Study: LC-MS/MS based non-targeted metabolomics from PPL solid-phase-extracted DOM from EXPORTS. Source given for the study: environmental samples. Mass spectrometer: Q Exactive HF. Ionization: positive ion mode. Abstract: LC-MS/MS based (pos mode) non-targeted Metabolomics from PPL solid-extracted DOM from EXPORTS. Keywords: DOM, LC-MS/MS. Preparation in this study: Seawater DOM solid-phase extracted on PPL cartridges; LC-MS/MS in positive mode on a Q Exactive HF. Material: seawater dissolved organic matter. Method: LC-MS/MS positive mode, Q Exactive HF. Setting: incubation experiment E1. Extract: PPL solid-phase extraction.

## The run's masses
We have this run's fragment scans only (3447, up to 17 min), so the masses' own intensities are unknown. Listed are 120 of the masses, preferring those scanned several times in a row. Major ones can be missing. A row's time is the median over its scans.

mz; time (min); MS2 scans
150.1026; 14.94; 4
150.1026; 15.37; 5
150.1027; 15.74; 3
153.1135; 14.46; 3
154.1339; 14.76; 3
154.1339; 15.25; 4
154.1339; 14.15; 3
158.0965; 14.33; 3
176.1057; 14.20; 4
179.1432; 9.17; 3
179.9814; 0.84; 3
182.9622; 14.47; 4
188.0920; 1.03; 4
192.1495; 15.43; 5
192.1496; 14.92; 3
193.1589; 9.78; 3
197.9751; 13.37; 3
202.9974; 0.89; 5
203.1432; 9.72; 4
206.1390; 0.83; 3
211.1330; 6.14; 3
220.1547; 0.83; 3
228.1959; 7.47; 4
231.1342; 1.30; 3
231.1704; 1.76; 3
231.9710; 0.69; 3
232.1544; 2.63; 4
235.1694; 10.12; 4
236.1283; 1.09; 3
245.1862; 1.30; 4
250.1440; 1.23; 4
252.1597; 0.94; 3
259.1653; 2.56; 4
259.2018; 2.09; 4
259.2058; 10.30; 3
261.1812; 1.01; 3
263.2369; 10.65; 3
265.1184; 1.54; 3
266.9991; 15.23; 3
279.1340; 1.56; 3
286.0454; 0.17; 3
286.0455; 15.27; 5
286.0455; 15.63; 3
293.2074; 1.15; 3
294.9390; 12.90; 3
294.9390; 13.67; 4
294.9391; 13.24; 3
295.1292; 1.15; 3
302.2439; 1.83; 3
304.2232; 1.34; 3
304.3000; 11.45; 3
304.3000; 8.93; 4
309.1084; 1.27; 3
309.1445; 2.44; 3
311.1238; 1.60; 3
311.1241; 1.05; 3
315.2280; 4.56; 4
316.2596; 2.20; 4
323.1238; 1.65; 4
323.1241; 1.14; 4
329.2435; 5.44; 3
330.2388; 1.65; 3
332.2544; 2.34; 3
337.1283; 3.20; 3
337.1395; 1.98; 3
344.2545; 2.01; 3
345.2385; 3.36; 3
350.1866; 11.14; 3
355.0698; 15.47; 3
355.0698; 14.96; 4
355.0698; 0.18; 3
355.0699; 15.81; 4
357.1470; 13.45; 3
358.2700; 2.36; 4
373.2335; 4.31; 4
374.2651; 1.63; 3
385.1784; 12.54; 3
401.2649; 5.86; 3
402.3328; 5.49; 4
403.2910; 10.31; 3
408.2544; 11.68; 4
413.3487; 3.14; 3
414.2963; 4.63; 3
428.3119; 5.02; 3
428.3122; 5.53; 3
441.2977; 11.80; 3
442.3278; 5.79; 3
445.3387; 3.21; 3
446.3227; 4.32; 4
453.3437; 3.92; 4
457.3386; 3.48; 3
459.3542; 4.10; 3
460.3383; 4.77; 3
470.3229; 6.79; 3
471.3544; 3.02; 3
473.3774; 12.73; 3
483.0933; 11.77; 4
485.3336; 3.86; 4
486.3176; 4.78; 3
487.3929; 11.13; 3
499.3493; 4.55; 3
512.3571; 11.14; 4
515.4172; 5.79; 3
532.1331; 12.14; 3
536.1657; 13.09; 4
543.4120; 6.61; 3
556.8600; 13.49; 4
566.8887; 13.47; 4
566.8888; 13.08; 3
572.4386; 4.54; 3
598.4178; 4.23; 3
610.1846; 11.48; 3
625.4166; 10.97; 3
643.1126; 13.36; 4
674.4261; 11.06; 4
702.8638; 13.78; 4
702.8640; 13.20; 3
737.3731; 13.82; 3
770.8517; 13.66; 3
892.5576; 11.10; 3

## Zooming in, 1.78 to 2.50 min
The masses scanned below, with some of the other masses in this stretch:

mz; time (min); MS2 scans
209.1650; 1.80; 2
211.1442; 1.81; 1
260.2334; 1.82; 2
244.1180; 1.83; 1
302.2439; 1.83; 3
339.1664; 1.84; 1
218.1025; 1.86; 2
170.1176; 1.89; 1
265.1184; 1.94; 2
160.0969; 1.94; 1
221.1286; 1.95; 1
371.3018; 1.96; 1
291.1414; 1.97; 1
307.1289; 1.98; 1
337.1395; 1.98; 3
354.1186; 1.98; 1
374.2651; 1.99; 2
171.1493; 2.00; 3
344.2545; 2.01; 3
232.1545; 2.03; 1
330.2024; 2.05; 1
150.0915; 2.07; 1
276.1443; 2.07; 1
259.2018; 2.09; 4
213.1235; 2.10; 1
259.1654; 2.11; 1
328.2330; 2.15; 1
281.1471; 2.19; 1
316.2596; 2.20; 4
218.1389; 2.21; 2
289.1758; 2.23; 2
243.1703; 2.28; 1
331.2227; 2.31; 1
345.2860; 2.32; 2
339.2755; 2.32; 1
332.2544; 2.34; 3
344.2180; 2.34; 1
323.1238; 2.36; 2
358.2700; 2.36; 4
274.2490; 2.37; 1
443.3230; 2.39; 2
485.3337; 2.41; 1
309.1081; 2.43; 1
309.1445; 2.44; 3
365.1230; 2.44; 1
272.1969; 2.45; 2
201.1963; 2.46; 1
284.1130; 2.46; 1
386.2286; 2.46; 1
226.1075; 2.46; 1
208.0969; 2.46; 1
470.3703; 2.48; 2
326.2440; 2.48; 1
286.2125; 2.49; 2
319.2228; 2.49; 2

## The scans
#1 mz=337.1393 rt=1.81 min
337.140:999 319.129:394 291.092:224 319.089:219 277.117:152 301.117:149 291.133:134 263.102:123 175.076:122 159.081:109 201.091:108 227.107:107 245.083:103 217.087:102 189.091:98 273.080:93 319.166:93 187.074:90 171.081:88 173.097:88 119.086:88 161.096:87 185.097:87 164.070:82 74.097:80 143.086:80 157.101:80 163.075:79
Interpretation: Ion C16H21N2O6+, likely [M+H]+ of C16H20N2O6; structure open. This scan alone may not settle the call. Estimated probability 0.75.
Peaks: 74.097 C4H12N+ | 119.086 C9H11+ | 143.086 C11H11+ | 157.101 C12H13+ | 159.081 C11H11O+ | 161.096 C11H13O+ | 163.075 C10H11O2+ | 164.070 C9H10NO2+ | 171.081 C12H11O+ | 173.097 C12H13O+ | 175.076 C11H11O2+ | 185.097 C13H13O+ | 189.091 C12H13O2+ | 201.091 C13H13O2+ | 217.087 C13H13O3+ | 227.107 C15H15O2+ | 319.129 C16H19N2O5+ | 337.140 C16H21N2O6+ (precursor)

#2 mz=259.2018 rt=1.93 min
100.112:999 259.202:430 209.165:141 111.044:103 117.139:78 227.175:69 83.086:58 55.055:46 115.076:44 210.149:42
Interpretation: Ion C13H27N2O3+, likely [M+H]+ of C13H26N2O3; structure open. Estimated probability 0.99.
Peaks: 55.055 C4H7+ | 83.086 C6H11+ | 100.112 C6H14N+ | 111.044 C6H7O2+ | 115.076 C6H11O2+ | 117.139 C6H17N2+ | 209.165 C12H21N2O+ | 210.149 C12H20NO2+ | 227.175 C12H23N2O2+ | 259.202 C13H27N2O3+ (precursor)
Candidates for C13H26N2O3 [M+H]+, with the chance of each: methyl 6-(6-aminohexylamino)-6-oxohexanoate, COC(=O)CCCCC(=O)NCCCCCCN: 0.45 | 7-(6-aminohexylamino)-7-oxoheptanoic acid, NCCCCCCNC(=O)CCCCCC(=O)O: 0.18 | other: 0.37

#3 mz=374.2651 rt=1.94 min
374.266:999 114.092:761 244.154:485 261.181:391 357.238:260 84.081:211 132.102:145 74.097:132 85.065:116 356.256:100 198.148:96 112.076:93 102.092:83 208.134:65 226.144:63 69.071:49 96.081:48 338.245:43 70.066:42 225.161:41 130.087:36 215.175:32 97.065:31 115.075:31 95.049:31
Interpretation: Ion C18H36N3O5+, likely [M+H]+ of C18H35N3O5; structure open. Estimated probability 0.96.
Peaks: 69.071 C5H9+ | 70.066 C4H8N+ | 74.097 C4H12N+ | 84.081 C5H10N+ | 85.065 C5H9O+ | 95.049 C6H7O+ | 96.081 C6H10N+ | 97.065 C6H9O+ | 102.092 C5H12NO+ | 112.076 C6H10NO+ | 114.092 C6H12NO+ | 115.075 C6H11O2+ | 130.087 C6H12NO2+ | 132.102 C6H14NO2+ | 215.175 C11H23N2O2+ | 225.161 C12H21N2O2+ | 226.144 C12H20NO3+ | 244.154 C12H22NO4+ | 261.181 C12H25N2O4+ | 338.245 C18H32N3O3+ | 356.256 C18H34N3O4+ | 357.238 C18H33N2O5+ | 374.266 C18H36N3O5+ (precursor)

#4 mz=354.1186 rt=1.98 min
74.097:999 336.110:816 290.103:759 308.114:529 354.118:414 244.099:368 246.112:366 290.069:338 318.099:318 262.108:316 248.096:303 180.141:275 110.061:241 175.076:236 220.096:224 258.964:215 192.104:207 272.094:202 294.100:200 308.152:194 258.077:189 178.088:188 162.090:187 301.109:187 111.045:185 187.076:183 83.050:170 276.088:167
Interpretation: Ion C16H20NO8+, likely [M+H]+ of C16H19NO8; structure open. Estimated probability 0.83.
Peaks: 74.097 C4H12N+ | 83.050 C5H7O+ | 110.061 C6H8NO+ | 111.045 C6H7O2+ | 175.076 C11H11O2+ | 187.076 C12H11O2+ | 244.099 C14H14NO3+ | 246.112 C14H16NO3+ | 258.077 C14H12NO4+ | 262.108 C14H16NO4+ | 276.088 C14H14NO5+ | 290.103 C15H16NO5+ | 308.114 C15H18NO6+ | 318.099 C16H16NO6+ | 354.118 C16H20NO8+ (precursor)

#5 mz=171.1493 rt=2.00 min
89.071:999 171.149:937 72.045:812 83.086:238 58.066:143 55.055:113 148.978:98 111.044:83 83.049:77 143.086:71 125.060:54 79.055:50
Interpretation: Ion C9H19N2O+, likely [M+H]+ of C9H18N2O; structure open. Estimated probability 0.95.
Peaks: 55.055 C4H7+ | 58.066 C3H8N+ | 72.045 C3H6NO+ | 79.055 C6H7+ | 83.049 C5H7O+ | 83.086 C6H11+ | 89.071 C3H9N2O+ | 171.149 C9H19N2O+ (precursor)
Candidates for C9H18N2O [M+H]+, with the chance of each: 3-Cyclohexyl-1,1-dimethylurea, CN(C)C(=O)NC1CCCCC1: 0.44 | other: 0.56

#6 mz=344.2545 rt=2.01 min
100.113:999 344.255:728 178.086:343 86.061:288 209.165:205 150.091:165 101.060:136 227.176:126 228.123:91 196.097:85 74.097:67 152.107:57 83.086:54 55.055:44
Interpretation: Ion C17H34N3O4+, likely [M+H]+ of C17H33N3O4; structure open. Estimated probability 0.88.
Peaks: 55.055 C4H7+ | 74.097 C4H12N+ | 83.086 C6H11+ | 86.061 C4H8NO+ | 100.113 C6H14N+ | 101.060 C5H9O2+ | 150.091 C9H12NO+ | 152.107 C9H14NO+ | 178.086 C10H12NO2+ | 209.165 C12H21N2O+ | 227.176 C12H23N2O2+ | 228.123 C11H18NO4+ | 344.255 C17H34N3O4+ (precursor)

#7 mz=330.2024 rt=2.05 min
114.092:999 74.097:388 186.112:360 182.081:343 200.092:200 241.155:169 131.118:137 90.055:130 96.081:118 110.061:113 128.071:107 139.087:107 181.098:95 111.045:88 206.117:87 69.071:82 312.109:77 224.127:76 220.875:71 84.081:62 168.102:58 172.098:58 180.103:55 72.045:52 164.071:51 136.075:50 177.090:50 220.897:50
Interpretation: Tentative composition C15H28N3O5+. Estimated probability 0.78.
Peaks: 69.071 C5H9+ | 72.045 C3H6NO+ | 74.097 C4H12N+ | 84.081 C5H10N+ | 90.055 C3H8NO2+ | 96.081 C6H10N+ | 110.061 C6H8NO+ | 111.045 C6H7O2+ | 114.092 C6H12NO+ | 128.071 C6H10NO2+ | 131.118 C6H15N2O+ | 136.075 C8H10NO+ | 139.087 C7H11N2O+ | 164.071 C9H10NO2+ | 168.102 C9H14NO2+ | 172.098 C8H14NO3+ | 180.103 C10H14NO2+ | 181.098 C9H13N2O2+ | 182.081 C9H12NO3+ | 186.112 C9H16NO3+ | 200.092 C9H14NO4+ | 206.117 C12H16NO2+ | 241.155 C12H21N2O3+

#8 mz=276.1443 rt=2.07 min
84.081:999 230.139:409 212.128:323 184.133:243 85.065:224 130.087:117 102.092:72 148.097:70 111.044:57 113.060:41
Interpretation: Ion C12H22NO6+, likely [M+H]+ of C12H21NO6; structure open. Estimated probability 0.99.
Peaks: 84.081 C5H10N+ | 85.065 C5H9O+ | 102.092 C5H12NO+ | 111.044 C6H7O2+ | 113.060 C6H9O2+ | 130.087 C6H12NO2+ | 148.097 C6H14NO3+ | 184.133 C10H18NO2+ | 212.128 C11H18NO3+ | 230.139 C11H20NO4+

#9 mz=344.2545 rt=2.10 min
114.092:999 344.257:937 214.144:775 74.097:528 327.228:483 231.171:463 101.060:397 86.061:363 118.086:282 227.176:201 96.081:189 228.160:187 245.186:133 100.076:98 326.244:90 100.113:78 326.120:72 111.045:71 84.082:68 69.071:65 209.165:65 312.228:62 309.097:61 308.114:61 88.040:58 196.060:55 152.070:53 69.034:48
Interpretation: Ion C17H34N3O4+, likely [M+H]+ of C17H33N3O4; structure open. Estimated probability 0.97.
Peaks: 69.034 C4H5O+ | 69.071 C5H9+ | 74.097 C4H12N+ | 84.082 C5H10N+ | 86.061 C4H8NO+ | 88.040 C3H6NO2+ | 96.081 C6H10N+ | 100.076 C5H10NO+ | 100.113 C6H14N+ | 101.060 C5H9O2+ | 111.045 C6H7O2+ | 114.092 C6H12NO+ | 118.086 C5H12NO2+ | 209.165 C12H21N2O+ | 214.144 C11H20NO3+ | 227.176 C12H23N2O2+ | 228.160 C12H22NO3+ | 231.171 C11H23N2O3+ | 245.186 C12H25N2O3+ | 326.244 C17H32N3O3+ | 327.228 C17H31N2O4+ | 344.257 C17H34N3O4+ (precursor)
Candidates for C17H33N3O4 [M+H]+, with the chance of each: NCCCCCC(=O)NCCCCCC(=O)NCCCCC(=O)O (in silico): 0.14 | CC(C)C(NC(=O)CCCCCNC(=O)CCCCCN)C(=O)O (in silico): 0.03 | other: 0.83

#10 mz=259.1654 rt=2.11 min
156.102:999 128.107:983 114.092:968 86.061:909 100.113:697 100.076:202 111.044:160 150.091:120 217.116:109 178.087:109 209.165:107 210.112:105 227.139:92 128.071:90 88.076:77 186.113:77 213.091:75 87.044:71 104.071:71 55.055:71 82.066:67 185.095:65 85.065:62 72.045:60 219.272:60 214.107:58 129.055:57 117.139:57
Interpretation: Ion C12H23N2O4+, likely [M+H]+ of C12H22N2O4; structure open. Estimated probability 0.98.
Peaks: 55.055 C4H7+ | 72.045 C3H6NO+ | 82.066 C5H8N+ | 85.065 C5H9O+ | 86.061 C4H8NO+ | 87.044 C4H7O2+ | 88.076 C4H10NO+ | 100.076 C5H10NO+ | 100.113 C6H14N+ | 104.071 C4H10NO2+ | 111.044 C6H7O2+ | 114.092 C6H12NO+ | 117.139 C6H17N2+ | 128.071 C6H10NO2+ | 128.107 C7H14NO+ | 129.055 C6H9O3+ | 150.091 C9H12NO+ | 156.102 C8H14NO2+ | 178.087 C10H12NO2+ | 186.113 C9H16NO3+ | 210.112 C11H16NO3+ | 227.139 C11H19N2O3+

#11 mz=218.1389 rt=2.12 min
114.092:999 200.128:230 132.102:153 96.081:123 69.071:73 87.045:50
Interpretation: Composition C10H20NO4+; not identified further. Estimated probability 1.00.
Peaks: 69.071 C5H9+ | 87.045 C4H7O2+ | 96.081 C6H10N+ | 114.092 C6H12NO+ | 132.102 C6H14NO2+ | 200.128 C10H18NO3+

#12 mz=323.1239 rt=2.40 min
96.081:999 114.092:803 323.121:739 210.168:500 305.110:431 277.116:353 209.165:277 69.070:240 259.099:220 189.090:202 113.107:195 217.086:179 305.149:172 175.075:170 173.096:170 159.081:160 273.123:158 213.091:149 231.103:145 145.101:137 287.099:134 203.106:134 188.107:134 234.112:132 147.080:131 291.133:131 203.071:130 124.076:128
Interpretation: Small ions: 124.076 C7H10NO+, 114.092 C6H12NO+, 113.107 C6H13N2+, 96.081 C6H10N+, 69.070 C5H9+.

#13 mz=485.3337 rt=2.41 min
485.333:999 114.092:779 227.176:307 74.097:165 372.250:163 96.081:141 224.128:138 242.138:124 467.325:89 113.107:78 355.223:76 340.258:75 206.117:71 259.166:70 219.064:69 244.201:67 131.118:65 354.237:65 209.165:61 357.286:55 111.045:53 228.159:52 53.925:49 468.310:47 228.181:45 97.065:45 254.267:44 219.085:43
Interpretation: Ion C24H45N4O6+, likely [M+H]+ of C24H44N4O6; structure open. Estimated probability 0.85.
Peaks: 74.097 C4H12N+ | 96.081 C6H10N+ | 97.065 C6H9O+ | 111.045 C6H7O2+ | 113.107 C6H13N2+ | 114.092 C6H12NO+ | 131.118 C6H15N2O+ | 206.117 C12H16NO2+ | 209.165 C12H21N2O+ | 224.128 C12H18NO3+ | 227.176 C12H23N2O2+ | 242.138 C10H18N4O3+• | 259.166 C12H23N2O4+ | 357.286 C18H37N4O3+ | 372.250 C18H34N3O5+ | 467.325 C24H43N4O5+ | 468.310 C24H42N3O6+ | 485.333 C24H45N4O6+ (precursor)

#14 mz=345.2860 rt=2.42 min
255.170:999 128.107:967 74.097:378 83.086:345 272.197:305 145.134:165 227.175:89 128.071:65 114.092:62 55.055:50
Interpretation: Tentative formulas, best first: C17H37N4O3+ 0.31. Small ions: 145.134 C7H17N2O+, 128.107 C7H14NO+, 128.071 C6H10NO2+, 114.092 C6H12NO+, 83.086 C6H11+, 74.097 C4H12N+.

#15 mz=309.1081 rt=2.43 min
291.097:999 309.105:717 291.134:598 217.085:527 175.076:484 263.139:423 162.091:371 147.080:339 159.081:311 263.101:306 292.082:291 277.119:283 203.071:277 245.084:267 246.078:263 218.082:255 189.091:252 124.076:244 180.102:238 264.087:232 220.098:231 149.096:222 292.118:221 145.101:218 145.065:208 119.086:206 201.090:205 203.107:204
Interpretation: Ion C14H17N2O6+, likely [M+H]+ of C14H16N2O6; structure open. Estimated probability 0.77.
Peaks: 119.086 C9H11+ | 124.076 C7H10NO+ | 145.065 C10H9O+ | 145.101 C11H13+ | 147.080 C10H11O+ | 149.096 C10H13O+ | 159.081 C11H11O+ | 162.091 C10H12NO+ | 175.076 C11H11O2+ | 180.102 C10H14NO2+ | 189.091 C12H13O2+ | 203.071 C12H11O3+ | 203.107 C13H15O2+ | 218.082 C12H12NO3+ | 220.098 C12H14NO3+ | 246.078 C13H12NO4+ | 264.087 C13H14NO5+ | 292.082 C14H14NO6+
Candidates for C14H16N2O6 [M+H]+, with the chance of each: Indicaxanthin, O=C([O-])C1=CC(=CC=[N+]2CCCC2C(=O)O)CC(C(=O)O)N1: 0.10 | other: 0.90

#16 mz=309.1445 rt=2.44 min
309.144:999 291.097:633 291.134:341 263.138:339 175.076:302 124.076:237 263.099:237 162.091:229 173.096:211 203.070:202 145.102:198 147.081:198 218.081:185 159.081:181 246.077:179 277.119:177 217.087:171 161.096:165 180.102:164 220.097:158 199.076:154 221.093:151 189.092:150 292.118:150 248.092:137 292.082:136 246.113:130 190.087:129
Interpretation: Tentative composition C15H21N2O5+. Estimated probability 0.80.
Peaks: 124.076 C7H10NO+ | 145.102 C11H13+ | 147.081 C10H11O+ | 159.081 C11H11O+ | 161.096 C11H13O+ | 162.091 C10H12NO+ | 173.096 C12H13O+ | 175.076 C11H11O2+ | 180.102 C10H14NO2+ | 189.092 C12H13O2+ | 190.087 C11H12NO2+ | 199.076 C13H11O2+ | 203.070 C12H11O3+ | 217.087 C13H13O3+ | 218.081 C12H12NO3+ | 220.097 C12H14NO3+ | 221.093 C11H13N2O3+ | 246.077 C13H12NO4+ | 246.113 C14H16NO3+ | 248.092 C13H14NO4+ | 277.119 C14H17N2O4+ | 291.134 C15H19N2O4+ | 292.118 C15H18NO5+ | 309.144 C15H21N2O5+ (precursor)

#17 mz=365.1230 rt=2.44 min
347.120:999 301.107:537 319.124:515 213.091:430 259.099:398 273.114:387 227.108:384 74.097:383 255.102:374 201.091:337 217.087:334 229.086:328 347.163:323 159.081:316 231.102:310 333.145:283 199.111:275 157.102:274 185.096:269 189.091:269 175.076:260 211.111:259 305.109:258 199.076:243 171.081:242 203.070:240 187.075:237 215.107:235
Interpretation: Precursor loses CH2O2 + H2O to 301.107, C6H10O5 to 203.070, C6H8O6 to 189.091. Small ions: 157.102 C12H13+, 74.097 C4H12N+.

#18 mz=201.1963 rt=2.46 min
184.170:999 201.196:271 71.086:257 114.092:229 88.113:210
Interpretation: Ion C11H25N2O+, likely [M+H]+ of C11H24N2O; structure open. Estimated probability 1.00.
Peaks: 71.086 C5H11+ | 88.113 C5H14N+ | 114.092 C6H12NO+ | 184.170 C11H22NO+ | 201.196 C11H25N2O+ (precursor)
Candidates for C11H24N2O [M+H]+, with the chance of each: 6-amino-N-(2-methylbutyl)hexanamide, CCC(C)CNC(=O)CCCCCN: 0.23 | 6-amino-N-(3-methylbutyl)hexanamide, CC(C)CCNC(=O)CCCCCN: 0.08 | other: 0.69

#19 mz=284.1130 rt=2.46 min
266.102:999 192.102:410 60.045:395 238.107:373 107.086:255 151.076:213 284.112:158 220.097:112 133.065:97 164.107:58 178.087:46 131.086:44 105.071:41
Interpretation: Ion C13H18NO6+, likely [M+H]+ of C13H17NO6; structure open. Estimated probability 0.87.
Peaks: 60.045 C2H6NO+ | 105.071 C8H9+ | 107.086 C8H11+ | 131.086 C10H11+ | 133.065 C9H9O+ | 151.076 C9H11O2+ | 164.107 C10H14NO+ | 178.087 C10H12NO2+ | 192.102 C11H14NO2+ | 220.097 C12H14NO3+ | 238.107 C12H16NO4+ | 266.102 C13H16NO5+ | 284.112 C13H18NO6+ (precursor)

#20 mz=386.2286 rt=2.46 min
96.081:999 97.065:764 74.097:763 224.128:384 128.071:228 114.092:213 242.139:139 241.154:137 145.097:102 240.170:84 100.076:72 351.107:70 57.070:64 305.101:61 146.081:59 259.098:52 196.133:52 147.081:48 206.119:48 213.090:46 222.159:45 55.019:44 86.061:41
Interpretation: Tentative composition C18H32N3O6+. Estimated probability 0.70.
Peaks: 55.019 C3H3O+ | 57.070 C4H9+ | 74.097 C4H12N+ | 86.061 C4H8NO+ | 96.081 C6H10N+ | 97.065 C6H9O+ | 100.076 C5H10NO+ | 114.092 C6H12NO+ | 128.071 C6H10NO2+ | 145.097 C6H13N2O2+ | 146.081 C6H12NO3+ | 147.081 C10H11O+ | 196.133 C11H18NO2+ | 224.128 C12H18NO3+ | 242.139 C12H20NO4+

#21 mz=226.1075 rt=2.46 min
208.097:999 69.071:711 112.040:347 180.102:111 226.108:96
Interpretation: Ion C11H16NO4+, likely [M+H]+ of C11H15NO4; structure open. Estimated probability 0.94.
Peaks: 69.071 C5H9+ | 112.040 C5H6NO2+ | 180.102 C10H14NO2+ | 208.097 C11H14NO3+ | 226.108 C11H16NO4+ (precursor)
Candidates for C11H15NO4 [M+H]+, with the chance of each: 6-(3-methyl-2,5-dioxopyrrol-1-yl)hexanoic acid, CC1=CC(=O)N(CCCCCC(=O)O)C1=O: 0.49 | 6-(furan-2-carbonylamino)hexanoic acid, O=C(O)CCCCCNC(=O)c1ccco1: 0.04 | other: 0.47

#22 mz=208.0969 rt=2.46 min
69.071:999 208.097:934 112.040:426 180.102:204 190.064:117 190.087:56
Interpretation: Comes out with scan 21, and together they fit one molecule, C11H15NO4, as [M+H]+ there and [M+H-H2O]+ here. So this ion is probably C11H14NO3+.
Peaks: 69.071 C5H9+ | 112.040 C5H6NO2+ | 180.102 C10H14NO2+ | 190.064 C11H10O3+• | 190.087 C11H12NO2+ | 208.097 C11H14NO3+ (precursor)
Candidates for C11H15NO4 [M+H-H2O]+, with the chance of each: 4-methyl-4-(3-methyl-2,5-dioxopyrrol-1-yl)pentanoic acid, CC1=CC(=O)N(C(C)(C)CCC(=O)O)C1=O: 0.06 | 6-(3-methyl-2,5-dioxopyrrol-1-yl)hexanoic acid, CC1=CC(=O)N(CCCCCC(=O)O)C1=O: 0.04 | other: 0.90

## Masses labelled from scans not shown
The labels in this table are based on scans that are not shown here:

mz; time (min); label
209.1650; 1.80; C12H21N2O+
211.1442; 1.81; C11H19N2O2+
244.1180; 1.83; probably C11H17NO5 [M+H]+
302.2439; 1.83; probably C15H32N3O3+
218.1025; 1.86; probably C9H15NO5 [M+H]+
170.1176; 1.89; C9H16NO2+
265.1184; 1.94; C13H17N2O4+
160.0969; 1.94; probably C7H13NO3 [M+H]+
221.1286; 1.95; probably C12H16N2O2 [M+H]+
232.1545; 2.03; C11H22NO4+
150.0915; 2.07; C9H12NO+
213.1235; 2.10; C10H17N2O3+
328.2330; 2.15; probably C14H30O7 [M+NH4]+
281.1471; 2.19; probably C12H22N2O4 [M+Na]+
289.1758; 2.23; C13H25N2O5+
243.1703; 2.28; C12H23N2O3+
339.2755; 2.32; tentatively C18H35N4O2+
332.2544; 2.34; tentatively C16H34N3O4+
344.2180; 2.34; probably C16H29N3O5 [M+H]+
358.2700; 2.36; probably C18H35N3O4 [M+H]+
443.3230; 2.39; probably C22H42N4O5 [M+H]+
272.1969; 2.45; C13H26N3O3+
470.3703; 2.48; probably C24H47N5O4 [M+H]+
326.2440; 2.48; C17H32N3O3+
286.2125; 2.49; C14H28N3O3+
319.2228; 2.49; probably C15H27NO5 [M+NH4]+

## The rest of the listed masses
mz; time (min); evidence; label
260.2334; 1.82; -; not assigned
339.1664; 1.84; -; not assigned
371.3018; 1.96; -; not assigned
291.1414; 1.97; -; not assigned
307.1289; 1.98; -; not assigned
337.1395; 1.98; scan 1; probably C16H20N2O6 [M+H]+
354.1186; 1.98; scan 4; probably C16H19NO8 [M+H]+
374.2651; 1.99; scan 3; probably C18H35N3O5 [M+H]+
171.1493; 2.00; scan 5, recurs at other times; probably C9H18N2O [M+H]+ (perhaps background, or a peak's tail)
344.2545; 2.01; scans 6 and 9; probably C17H33N3O4 [M+H]+
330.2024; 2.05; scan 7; tentatively C15H28N3O5+
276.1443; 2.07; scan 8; probably C12H21NO6 [M+H]+
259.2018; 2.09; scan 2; probably C13H26N2O3 [M+H]+
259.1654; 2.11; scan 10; probably C12H22N2O4 [M+H]+
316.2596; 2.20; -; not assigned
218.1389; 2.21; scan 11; C10H20NO4+
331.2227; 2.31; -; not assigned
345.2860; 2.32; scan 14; not assigned
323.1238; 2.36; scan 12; not assigned
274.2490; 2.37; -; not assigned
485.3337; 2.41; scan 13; probably C24H44N4O6 [M+H]+
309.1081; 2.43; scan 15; probably C14H16N2O6 [M+H]+
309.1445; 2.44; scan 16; tentatively C15H21N2O5+
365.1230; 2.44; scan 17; not assigned
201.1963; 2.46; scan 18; probably C11H24N2O [M+H]+
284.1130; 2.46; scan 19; probably C13H17NO6 [M+H]+
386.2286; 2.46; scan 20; tentatively C18H32N3O6+
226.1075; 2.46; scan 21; probably C11H15NO4 [M+H]+
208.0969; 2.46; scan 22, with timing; probably [M+H-H2O]+ of the molecule that gives 226.1075 (C11H15NO4)

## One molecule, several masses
- At 2.46 min, 2 masses probably come from one molecule, C11H15NO4: 226.1075 [M+H]+ and 208.0969 [M+H-H2O]+.